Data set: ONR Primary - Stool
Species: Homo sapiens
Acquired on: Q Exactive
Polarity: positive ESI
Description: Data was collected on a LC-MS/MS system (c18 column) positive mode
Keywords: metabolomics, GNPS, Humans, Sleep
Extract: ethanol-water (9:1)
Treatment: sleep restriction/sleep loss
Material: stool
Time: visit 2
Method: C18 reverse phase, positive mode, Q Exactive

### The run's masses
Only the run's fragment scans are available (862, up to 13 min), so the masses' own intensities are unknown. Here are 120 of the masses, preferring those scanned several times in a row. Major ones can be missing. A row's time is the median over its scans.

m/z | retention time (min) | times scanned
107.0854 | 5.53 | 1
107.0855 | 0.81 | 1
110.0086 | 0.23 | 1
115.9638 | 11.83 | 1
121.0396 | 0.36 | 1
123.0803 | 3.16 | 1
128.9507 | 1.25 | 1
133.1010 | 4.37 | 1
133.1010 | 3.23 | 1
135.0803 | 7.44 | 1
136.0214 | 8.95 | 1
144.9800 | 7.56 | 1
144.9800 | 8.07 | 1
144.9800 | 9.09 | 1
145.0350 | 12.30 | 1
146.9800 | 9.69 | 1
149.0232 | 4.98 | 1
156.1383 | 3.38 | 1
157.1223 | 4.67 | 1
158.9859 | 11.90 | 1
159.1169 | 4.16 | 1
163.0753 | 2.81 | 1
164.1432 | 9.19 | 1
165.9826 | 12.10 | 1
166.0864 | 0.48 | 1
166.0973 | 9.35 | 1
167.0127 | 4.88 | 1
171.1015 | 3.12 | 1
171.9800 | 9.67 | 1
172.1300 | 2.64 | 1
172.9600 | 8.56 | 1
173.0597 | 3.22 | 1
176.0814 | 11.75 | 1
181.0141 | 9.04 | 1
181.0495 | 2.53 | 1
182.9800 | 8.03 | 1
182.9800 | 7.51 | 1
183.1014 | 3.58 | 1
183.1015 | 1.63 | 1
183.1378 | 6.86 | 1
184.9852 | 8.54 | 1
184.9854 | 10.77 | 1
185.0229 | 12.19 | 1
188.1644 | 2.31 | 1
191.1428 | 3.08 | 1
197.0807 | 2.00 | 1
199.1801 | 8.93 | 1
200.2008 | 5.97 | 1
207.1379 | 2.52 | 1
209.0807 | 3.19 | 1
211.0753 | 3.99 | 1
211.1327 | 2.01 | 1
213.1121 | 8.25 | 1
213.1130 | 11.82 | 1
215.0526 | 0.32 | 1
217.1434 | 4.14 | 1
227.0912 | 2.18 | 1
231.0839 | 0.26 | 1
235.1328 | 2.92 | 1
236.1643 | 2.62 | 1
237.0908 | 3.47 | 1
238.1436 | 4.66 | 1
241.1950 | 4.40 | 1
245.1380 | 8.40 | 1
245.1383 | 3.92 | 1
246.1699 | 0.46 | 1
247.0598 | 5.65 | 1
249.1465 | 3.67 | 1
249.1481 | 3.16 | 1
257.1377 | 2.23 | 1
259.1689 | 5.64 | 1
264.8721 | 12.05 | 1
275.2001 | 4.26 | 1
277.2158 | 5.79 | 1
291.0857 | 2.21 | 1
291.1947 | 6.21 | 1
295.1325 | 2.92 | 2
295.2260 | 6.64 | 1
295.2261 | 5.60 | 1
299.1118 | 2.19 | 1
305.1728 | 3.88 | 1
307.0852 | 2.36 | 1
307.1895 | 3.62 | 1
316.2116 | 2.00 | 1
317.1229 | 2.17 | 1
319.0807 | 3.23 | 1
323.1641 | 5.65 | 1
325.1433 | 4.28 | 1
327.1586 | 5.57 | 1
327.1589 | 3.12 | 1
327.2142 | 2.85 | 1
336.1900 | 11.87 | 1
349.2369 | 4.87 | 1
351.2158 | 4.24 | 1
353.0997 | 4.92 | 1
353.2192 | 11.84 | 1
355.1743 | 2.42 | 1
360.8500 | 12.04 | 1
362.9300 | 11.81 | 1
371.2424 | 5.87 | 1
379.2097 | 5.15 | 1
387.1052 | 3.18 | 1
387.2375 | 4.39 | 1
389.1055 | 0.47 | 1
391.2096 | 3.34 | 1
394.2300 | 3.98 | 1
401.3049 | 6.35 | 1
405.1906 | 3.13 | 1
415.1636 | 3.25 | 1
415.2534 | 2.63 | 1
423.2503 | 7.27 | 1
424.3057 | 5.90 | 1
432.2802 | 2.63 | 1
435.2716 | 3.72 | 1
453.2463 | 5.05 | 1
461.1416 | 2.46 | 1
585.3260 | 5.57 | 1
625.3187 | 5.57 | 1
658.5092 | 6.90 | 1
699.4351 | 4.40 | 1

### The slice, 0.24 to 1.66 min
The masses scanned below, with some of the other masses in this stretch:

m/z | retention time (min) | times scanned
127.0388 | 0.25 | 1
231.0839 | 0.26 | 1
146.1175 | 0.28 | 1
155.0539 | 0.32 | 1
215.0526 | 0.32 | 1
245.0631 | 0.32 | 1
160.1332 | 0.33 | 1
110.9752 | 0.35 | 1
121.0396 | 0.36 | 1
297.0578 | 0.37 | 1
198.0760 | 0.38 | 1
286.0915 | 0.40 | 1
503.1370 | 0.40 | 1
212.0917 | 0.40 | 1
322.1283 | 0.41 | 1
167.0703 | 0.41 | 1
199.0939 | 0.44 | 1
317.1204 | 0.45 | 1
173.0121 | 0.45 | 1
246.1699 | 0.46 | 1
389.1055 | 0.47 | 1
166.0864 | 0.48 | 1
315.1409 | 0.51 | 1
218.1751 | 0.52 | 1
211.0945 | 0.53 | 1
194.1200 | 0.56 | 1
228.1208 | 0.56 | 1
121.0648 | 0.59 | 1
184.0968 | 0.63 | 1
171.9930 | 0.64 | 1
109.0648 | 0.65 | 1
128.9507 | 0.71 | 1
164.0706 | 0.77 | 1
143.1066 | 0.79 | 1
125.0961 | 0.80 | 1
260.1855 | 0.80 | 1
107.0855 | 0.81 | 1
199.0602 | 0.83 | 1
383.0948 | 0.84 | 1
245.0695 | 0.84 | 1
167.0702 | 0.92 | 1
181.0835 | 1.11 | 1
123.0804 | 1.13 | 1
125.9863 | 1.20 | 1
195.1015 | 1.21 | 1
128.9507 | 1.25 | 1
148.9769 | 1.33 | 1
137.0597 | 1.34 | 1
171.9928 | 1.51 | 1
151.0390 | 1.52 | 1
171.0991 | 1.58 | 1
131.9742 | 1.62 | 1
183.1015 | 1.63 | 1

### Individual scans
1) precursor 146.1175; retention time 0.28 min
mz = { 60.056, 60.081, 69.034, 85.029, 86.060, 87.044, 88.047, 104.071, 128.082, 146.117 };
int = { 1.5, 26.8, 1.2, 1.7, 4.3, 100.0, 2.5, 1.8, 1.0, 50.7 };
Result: Losses from the precursor: C3H9N to 87.044. Assigned product ions: 87.044 C4H7O2+, 86.060 C4H8NO+, 60.081 C3H10N+. Tentatively Deoxycarnitine, C[N+](C)(C)CCCC(=O)O (C7H16NO2, [M]+).
Ranked candidates for C7H16NO2 [M]+:
  Deoxycarnitine, C[N+](C)(C)CCCC(=O)O: 0.61
  Acetylcholine, CC(=O)OCC[N+](C)(C)C: 0.10
  none of these: 0.29

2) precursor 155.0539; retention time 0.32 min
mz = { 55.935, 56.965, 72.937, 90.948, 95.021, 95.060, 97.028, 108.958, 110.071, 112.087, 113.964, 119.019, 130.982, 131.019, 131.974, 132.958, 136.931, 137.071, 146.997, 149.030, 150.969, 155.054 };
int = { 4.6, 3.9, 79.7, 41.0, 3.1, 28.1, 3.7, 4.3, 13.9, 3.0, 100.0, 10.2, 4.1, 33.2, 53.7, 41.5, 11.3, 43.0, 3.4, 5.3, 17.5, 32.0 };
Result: Tentative composition C3H8N4NaO2+. The call may need more than this one scan. Much of the strong signal is not assigned to this ion.

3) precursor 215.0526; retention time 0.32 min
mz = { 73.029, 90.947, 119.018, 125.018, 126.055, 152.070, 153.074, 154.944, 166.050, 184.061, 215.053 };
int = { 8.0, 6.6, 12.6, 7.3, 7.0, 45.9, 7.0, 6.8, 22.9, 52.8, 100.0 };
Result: Low-mass fragments fit 73.029 C3H5O2+.

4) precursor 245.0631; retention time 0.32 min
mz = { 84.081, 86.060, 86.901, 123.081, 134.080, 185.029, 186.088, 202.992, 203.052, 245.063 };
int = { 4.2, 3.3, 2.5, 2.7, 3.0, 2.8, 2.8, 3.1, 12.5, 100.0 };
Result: Losses from the precursor: C2H2O to 203.052. Low-mass fragments fit 86.060 C4H8NO+.

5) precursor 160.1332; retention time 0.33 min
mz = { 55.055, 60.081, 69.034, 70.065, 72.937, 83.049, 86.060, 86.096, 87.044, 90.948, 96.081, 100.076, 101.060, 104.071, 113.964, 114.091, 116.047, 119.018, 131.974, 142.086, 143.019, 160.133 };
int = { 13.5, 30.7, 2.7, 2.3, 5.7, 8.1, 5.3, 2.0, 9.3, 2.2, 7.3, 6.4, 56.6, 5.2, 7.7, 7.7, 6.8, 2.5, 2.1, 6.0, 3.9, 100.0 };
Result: Assigned ions: 101.060 C5H9O2+, 60.081 C3H10N+, 55.055 C4H7+. Composition C8H18NO2+; not identified further. Likely class: Carboxylic acids and derivatives.

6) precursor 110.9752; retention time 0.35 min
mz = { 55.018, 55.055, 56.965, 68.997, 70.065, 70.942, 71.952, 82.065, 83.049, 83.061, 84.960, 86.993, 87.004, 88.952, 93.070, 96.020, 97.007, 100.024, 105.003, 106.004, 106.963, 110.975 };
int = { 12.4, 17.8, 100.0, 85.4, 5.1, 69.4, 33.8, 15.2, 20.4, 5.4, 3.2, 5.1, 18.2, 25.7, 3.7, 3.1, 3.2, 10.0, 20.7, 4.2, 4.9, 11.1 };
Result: Likely inorganic or metal-containing ion.

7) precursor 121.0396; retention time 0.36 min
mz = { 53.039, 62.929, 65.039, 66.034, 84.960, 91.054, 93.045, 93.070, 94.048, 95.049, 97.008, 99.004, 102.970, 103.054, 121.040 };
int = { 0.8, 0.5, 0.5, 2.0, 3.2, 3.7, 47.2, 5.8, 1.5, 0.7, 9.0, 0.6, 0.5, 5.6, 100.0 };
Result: Fragments: 93.045 C5H5N2+, 66.034 C4H4N+. Composition C6H5N2O+; not identified further.

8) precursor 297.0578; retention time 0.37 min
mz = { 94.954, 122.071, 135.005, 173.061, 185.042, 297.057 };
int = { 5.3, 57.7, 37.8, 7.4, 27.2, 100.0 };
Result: Losses from the precursor: C6H10O5 to 135.005. Assigned product ions: 185.042 C6H10NaO5+, 135.005 C5H4NaO3+. Tentative composition C11H14NaO8+.

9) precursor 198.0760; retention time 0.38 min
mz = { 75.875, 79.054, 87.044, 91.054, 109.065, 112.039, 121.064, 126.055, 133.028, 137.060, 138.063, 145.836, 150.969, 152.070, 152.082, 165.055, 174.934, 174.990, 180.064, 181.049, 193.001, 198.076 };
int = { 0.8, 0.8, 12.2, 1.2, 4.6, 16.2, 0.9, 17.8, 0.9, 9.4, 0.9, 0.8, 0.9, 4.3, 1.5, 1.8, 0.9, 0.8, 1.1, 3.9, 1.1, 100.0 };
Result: Fragments: 152.070 C8H10NO2+, 137.060 C8H9O2+, 126.055 C6H8NO2+, 112.039 C5H6NO2+, 109.065 C7H9O+, 87.044 C4H7O2+. Composition C9H12NO4+; not identified further.

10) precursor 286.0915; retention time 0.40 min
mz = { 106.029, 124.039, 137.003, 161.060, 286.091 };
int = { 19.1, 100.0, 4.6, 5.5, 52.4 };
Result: Losses from the precursor: C6H10O5 to 124.039, C6H12O6 to 106.029. Fragment formulas: 161.060 C10H9O2+, 124.039 C6H6NO2+, 106.029 C6H4NO+. Ion C12H16NO7+, likely [M+H]+ of C12H15NO7; structure open.
Ranked candidates for C12H15NO7 [M+H]+:
  Buchananine, O=C(OCC1OC(O)C(O)C(O)C1O)c1cccnc1: 0.43
  (2,3,4,5,6-pentahydroxycyclohexyl) pyridine-3-carboxylate, O=C(OC1C(O)C(O)C(O)C(O)C1O)c1cccnc1: 0.08
  O=C(OC1OC(CO)C(O)C(O)C1O)c1cccnc1 (in silico): 0.03
  none of these: 0.46

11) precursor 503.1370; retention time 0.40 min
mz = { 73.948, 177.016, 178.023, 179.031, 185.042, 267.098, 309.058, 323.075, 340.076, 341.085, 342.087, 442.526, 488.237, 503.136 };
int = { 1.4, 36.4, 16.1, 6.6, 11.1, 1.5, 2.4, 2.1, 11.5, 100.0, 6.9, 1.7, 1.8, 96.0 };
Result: Assigned ions: 341.085 C13H18NaO9+, 185.042 C6H10NaO5+, 179.031 C7H8NaO4+, 177.016 C7H6NaO4+. Ion C19H28NaO14+, likely [M+Na]+ of C19H28O14; structure open. Likely class: Organooxygen compounds.
Ranked candidates for C19H28O14 [M+Na]+:
  COc1cc(O)cc(OC2OC(CO)C(O)C(O)C2O)c1OC1OC(CO)C(O)C(O)C1O (in silico): 0.11
  COc1c(OC2OC(CO)C(O)C(O)C2O)ccc(OC2OC(CO)C(O)C(O)C2O)c1O (in silico): 0.04
  COc1cc(OC2OC(CO)C(O)C(O)C2O)cc(O)c1OC1OC(CO)C(O)C(O)C1O (in silico): 0.04
  none of these: 0.81

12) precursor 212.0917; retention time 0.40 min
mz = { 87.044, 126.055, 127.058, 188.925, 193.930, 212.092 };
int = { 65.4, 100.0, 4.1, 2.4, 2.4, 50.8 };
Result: Assigned ions: 126.055 C6H8NO2+, 87.044 C4H7O2+. Ion C10H14NO4+, likely [M+H]+ of C10H13NO4; structure open.
Ranked candidates for C10H13NO4 [M+H]+:
  4-(3-hydroxy-2-methyl-4-oxo-1-pyridinyl)butanoic acid, Cc1c(O)c(=O)ccn1CCCC(=O)O: 0.12
  4-[5-hydroxy-2-(hydroxymethyl)pyridin-1-ium-1-yl]butanoate, O=C([O-])CCC[n+]1cc(O)ccc1CO: 0.04
  none of these: 0.84

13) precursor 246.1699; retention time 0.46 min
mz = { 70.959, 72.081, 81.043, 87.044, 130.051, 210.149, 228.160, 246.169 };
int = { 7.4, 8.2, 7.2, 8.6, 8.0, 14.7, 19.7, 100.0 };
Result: Composition C12H24NO4+; not identified further.

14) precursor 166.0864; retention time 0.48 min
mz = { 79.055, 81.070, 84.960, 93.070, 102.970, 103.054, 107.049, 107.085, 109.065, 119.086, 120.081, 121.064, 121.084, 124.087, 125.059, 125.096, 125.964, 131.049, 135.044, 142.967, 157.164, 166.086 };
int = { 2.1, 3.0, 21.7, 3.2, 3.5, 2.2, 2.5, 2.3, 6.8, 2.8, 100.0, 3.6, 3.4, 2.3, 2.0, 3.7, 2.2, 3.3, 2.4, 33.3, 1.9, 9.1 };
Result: Losses from the precursor: CH2O2 to 120.081. Assigned product ions: 120.081 C8H10N+, 109.065 C7H9O+. [M+H]+ of C9H11NO2, probably Phenylalanine, NC(Cc1ccccc1)C(=O)O. Likely class: Carboxylic acids and derivatives.
Ranked candidates for C9H11NO2 [M+H]+:
  Phenylalanine, NC(Cc1ccccc1)C(=O)O: 0.84
  none of these: 0.16

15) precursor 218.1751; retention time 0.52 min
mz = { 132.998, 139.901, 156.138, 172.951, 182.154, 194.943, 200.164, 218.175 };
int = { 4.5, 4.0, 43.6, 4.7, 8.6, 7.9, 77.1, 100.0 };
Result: Fragment formulas: 200.164 C11H22NO2+, 156.138 C9H18NO+. Ion C11H24NO3+, likely [M+H]+ of C11H23NO3; structure open.

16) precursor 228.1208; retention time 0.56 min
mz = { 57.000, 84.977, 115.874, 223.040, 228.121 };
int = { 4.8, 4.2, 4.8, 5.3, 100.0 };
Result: Composition C9H19NNaO4+; not identified further. This ion alone may not settle the call.

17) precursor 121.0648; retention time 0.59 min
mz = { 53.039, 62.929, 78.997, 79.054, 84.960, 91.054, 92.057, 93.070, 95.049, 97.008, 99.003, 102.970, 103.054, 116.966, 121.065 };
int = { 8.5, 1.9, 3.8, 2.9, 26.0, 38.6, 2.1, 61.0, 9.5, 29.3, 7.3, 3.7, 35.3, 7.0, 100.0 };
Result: Assigned ions: 93.070 C7H9+, 91.054 C7H7+. Composition C8H9O+; not identified further.

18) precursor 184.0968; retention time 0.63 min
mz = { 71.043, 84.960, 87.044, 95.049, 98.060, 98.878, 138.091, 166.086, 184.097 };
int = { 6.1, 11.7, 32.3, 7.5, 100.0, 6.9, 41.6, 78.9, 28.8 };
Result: Fragments: 166.086 C9H12NO2+, 138.091 C8H12NO+, 98.060 C5H8NO+. Composition C9H14NO3+; not identified further.
Ranked candidates:
  4-(4-oxopentanoylamino)butanoic acid, CC(=O)CCC(=O)NCCCC(=O)O as [M+H-H2O]+: 0.31
  4-(pent-4-ynoylamino)butanoic acid, C#CCCC(=O)NCCCC(=O)O as [M+H]+: 0.06
  none of these: 0.63

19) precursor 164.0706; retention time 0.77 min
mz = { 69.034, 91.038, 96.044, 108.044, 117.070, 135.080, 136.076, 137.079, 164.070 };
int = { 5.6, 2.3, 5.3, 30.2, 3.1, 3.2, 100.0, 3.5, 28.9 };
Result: Fragments: 136.076 C8H10NO+, 108.044 C6H6NO+. Composition C9H10NO2+; not identified further.
Ranked candidates for C9H11NO3 [M+H-H2O]+:
  4-(2-methylidene-5-oxopyrrol-1-yl)butanoic acid, C=C1C=CC(=O)N1CCCC(=O)O: 0.18
  4-(2-Formyl-1H-pyrrol-1-yl)butanoic acid, O=Cc1cccn1CCCC(=O)O: 0.04
  none of these: 0.78

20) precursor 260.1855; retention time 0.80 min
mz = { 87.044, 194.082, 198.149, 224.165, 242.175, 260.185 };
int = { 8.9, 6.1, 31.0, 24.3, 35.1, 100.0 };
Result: Assigned product ions: 242.175 C13H24NO3+, 224.165 C13H22NO2+, 198.149 C11H20NO2+, 87.044 C4H7O2+. Composition C13H26NO4+; not identified further.

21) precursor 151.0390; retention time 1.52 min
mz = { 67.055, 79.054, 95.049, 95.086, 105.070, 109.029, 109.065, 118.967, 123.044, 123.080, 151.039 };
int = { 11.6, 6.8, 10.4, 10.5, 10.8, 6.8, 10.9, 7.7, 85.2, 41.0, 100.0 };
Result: Fragment formulas: 123.044 C7H7O2+, 109.029 C6H5O2+, 95.049 C6H7O+, 79.054 C6H7+, 67.055 C5H7+. Composition C8H7O3+; not identified further.
Ranked candidates:
  2,6-bis(hydroxymethyl)cyclohexa-2,5-diene-1,4-dione, O=C1C=C(CO)C(=O)C(CO)=C1 as [M+H-H2O]+: 0.07
  4-methyl-3,6-dioxocyclohexa-1,4-diene-1-carbaldehyde, CC1=CC(=O)C(C=O)=CC1=O as [M+H]+: 0.04
  3,5-dihydroxy-4,6-dimethylcyclohexa-3,5-diene-1,2-dione, CC1=C(O)C(=O)C(=O)C(C)=C1O as [M+H-H2O]+: 0.03
  none of these: 0.86

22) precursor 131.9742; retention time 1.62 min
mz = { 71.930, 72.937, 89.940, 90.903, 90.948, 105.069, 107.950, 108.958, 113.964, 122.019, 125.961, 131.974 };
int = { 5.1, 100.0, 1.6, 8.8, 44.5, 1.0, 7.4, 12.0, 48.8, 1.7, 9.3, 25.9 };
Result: Likely inorganic or metal-containing ion.

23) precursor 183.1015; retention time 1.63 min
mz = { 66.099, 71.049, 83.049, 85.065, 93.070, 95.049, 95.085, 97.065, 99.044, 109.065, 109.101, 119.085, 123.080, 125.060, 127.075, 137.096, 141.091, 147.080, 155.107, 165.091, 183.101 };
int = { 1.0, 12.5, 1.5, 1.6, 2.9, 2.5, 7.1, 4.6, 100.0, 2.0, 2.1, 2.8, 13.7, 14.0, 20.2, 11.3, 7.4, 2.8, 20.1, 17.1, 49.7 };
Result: Fragment formulas: 155.107 C9H15O2+, 99.044 C5H7O2+. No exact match. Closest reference: 4-Hydroxy-6-methyl-2-pyrone, Cc1cc(O)cc(=O)o1 ([M+H]+ 127.0390), shifted by +56.0626 (+C4H8). Likely C10H14O3, observed as [M+H]+. The scaffold is a hypothesis.

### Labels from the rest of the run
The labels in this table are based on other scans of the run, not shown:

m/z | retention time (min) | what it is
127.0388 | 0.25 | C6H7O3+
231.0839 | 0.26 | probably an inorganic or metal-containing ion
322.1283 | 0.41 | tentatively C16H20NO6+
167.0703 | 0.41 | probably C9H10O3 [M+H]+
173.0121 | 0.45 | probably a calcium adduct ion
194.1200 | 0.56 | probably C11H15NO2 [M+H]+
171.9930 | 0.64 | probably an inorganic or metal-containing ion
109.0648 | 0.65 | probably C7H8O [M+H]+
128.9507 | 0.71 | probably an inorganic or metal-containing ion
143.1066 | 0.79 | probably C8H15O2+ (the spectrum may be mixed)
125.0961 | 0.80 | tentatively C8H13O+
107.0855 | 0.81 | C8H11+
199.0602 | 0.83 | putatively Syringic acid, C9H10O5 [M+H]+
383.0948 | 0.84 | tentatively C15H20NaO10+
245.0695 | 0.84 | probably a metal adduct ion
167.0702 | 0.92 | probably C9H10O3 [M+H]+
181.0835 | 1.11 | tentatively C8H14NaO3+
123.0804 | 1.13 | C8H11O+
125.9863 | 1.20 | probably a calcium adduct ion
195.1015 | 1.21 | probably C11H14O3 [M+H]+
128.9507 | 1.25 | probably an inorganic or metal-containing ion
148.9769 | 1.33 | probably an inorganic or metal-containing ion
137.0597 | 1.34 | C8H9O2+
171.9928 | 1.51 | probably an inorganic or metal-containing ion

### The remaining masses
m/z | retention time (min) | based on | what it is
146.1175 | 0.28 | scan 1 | tentatively Deoxycarnitine, C7H16NO2 [M]+
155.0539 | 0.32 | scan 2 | tentatively C3H8N4NaO2+ (the spectrum may be mixed)
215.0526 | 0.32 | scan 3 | unknown
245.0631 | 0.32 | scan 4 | unknown
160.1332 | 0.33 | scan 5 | C8H18NO2+
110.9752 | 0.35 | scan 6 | probably an inorganic or metal-containing ion
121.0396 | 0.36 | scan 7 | C6H5N2O+
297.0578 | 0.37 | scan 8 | tentatively C11H14NaO8+
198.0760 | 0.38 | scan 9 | C9H12NO4+
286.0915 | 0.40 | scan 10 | probably C12H15NO7 [M+H]+
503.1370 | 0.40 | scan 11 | probably C19H28O14 [M+Na]+
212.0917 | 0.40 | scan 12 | probably C10H13NO4 [M+H]+
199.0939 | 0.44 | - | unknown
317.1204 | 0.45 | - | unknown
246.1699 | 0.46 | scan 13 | C12H24NO4+
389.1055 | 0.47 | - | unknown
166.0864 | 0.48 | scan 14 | likely Phenylalanine, C9H11NO2 [M+H]+
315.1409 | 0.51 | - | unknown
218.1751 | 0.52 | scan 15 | probably C11H23NO3 [M+H]+
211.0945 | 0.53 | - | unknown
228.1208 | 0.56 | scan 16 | probably C9H19NNaO4+
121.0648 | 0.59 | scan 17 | C8H9O+
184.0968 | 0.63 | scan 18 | C9H14NO3+
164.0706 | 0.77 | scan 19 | C9H10NO2+
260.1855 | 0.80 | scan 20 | C13H26NO4+
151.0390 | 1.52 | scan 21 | C8H7O3+
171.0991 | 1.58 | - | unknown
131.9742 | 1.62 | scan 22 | probably an inorganic or metal-containing ion
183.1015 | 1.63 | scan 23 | probably C10H14O3 [M+H]+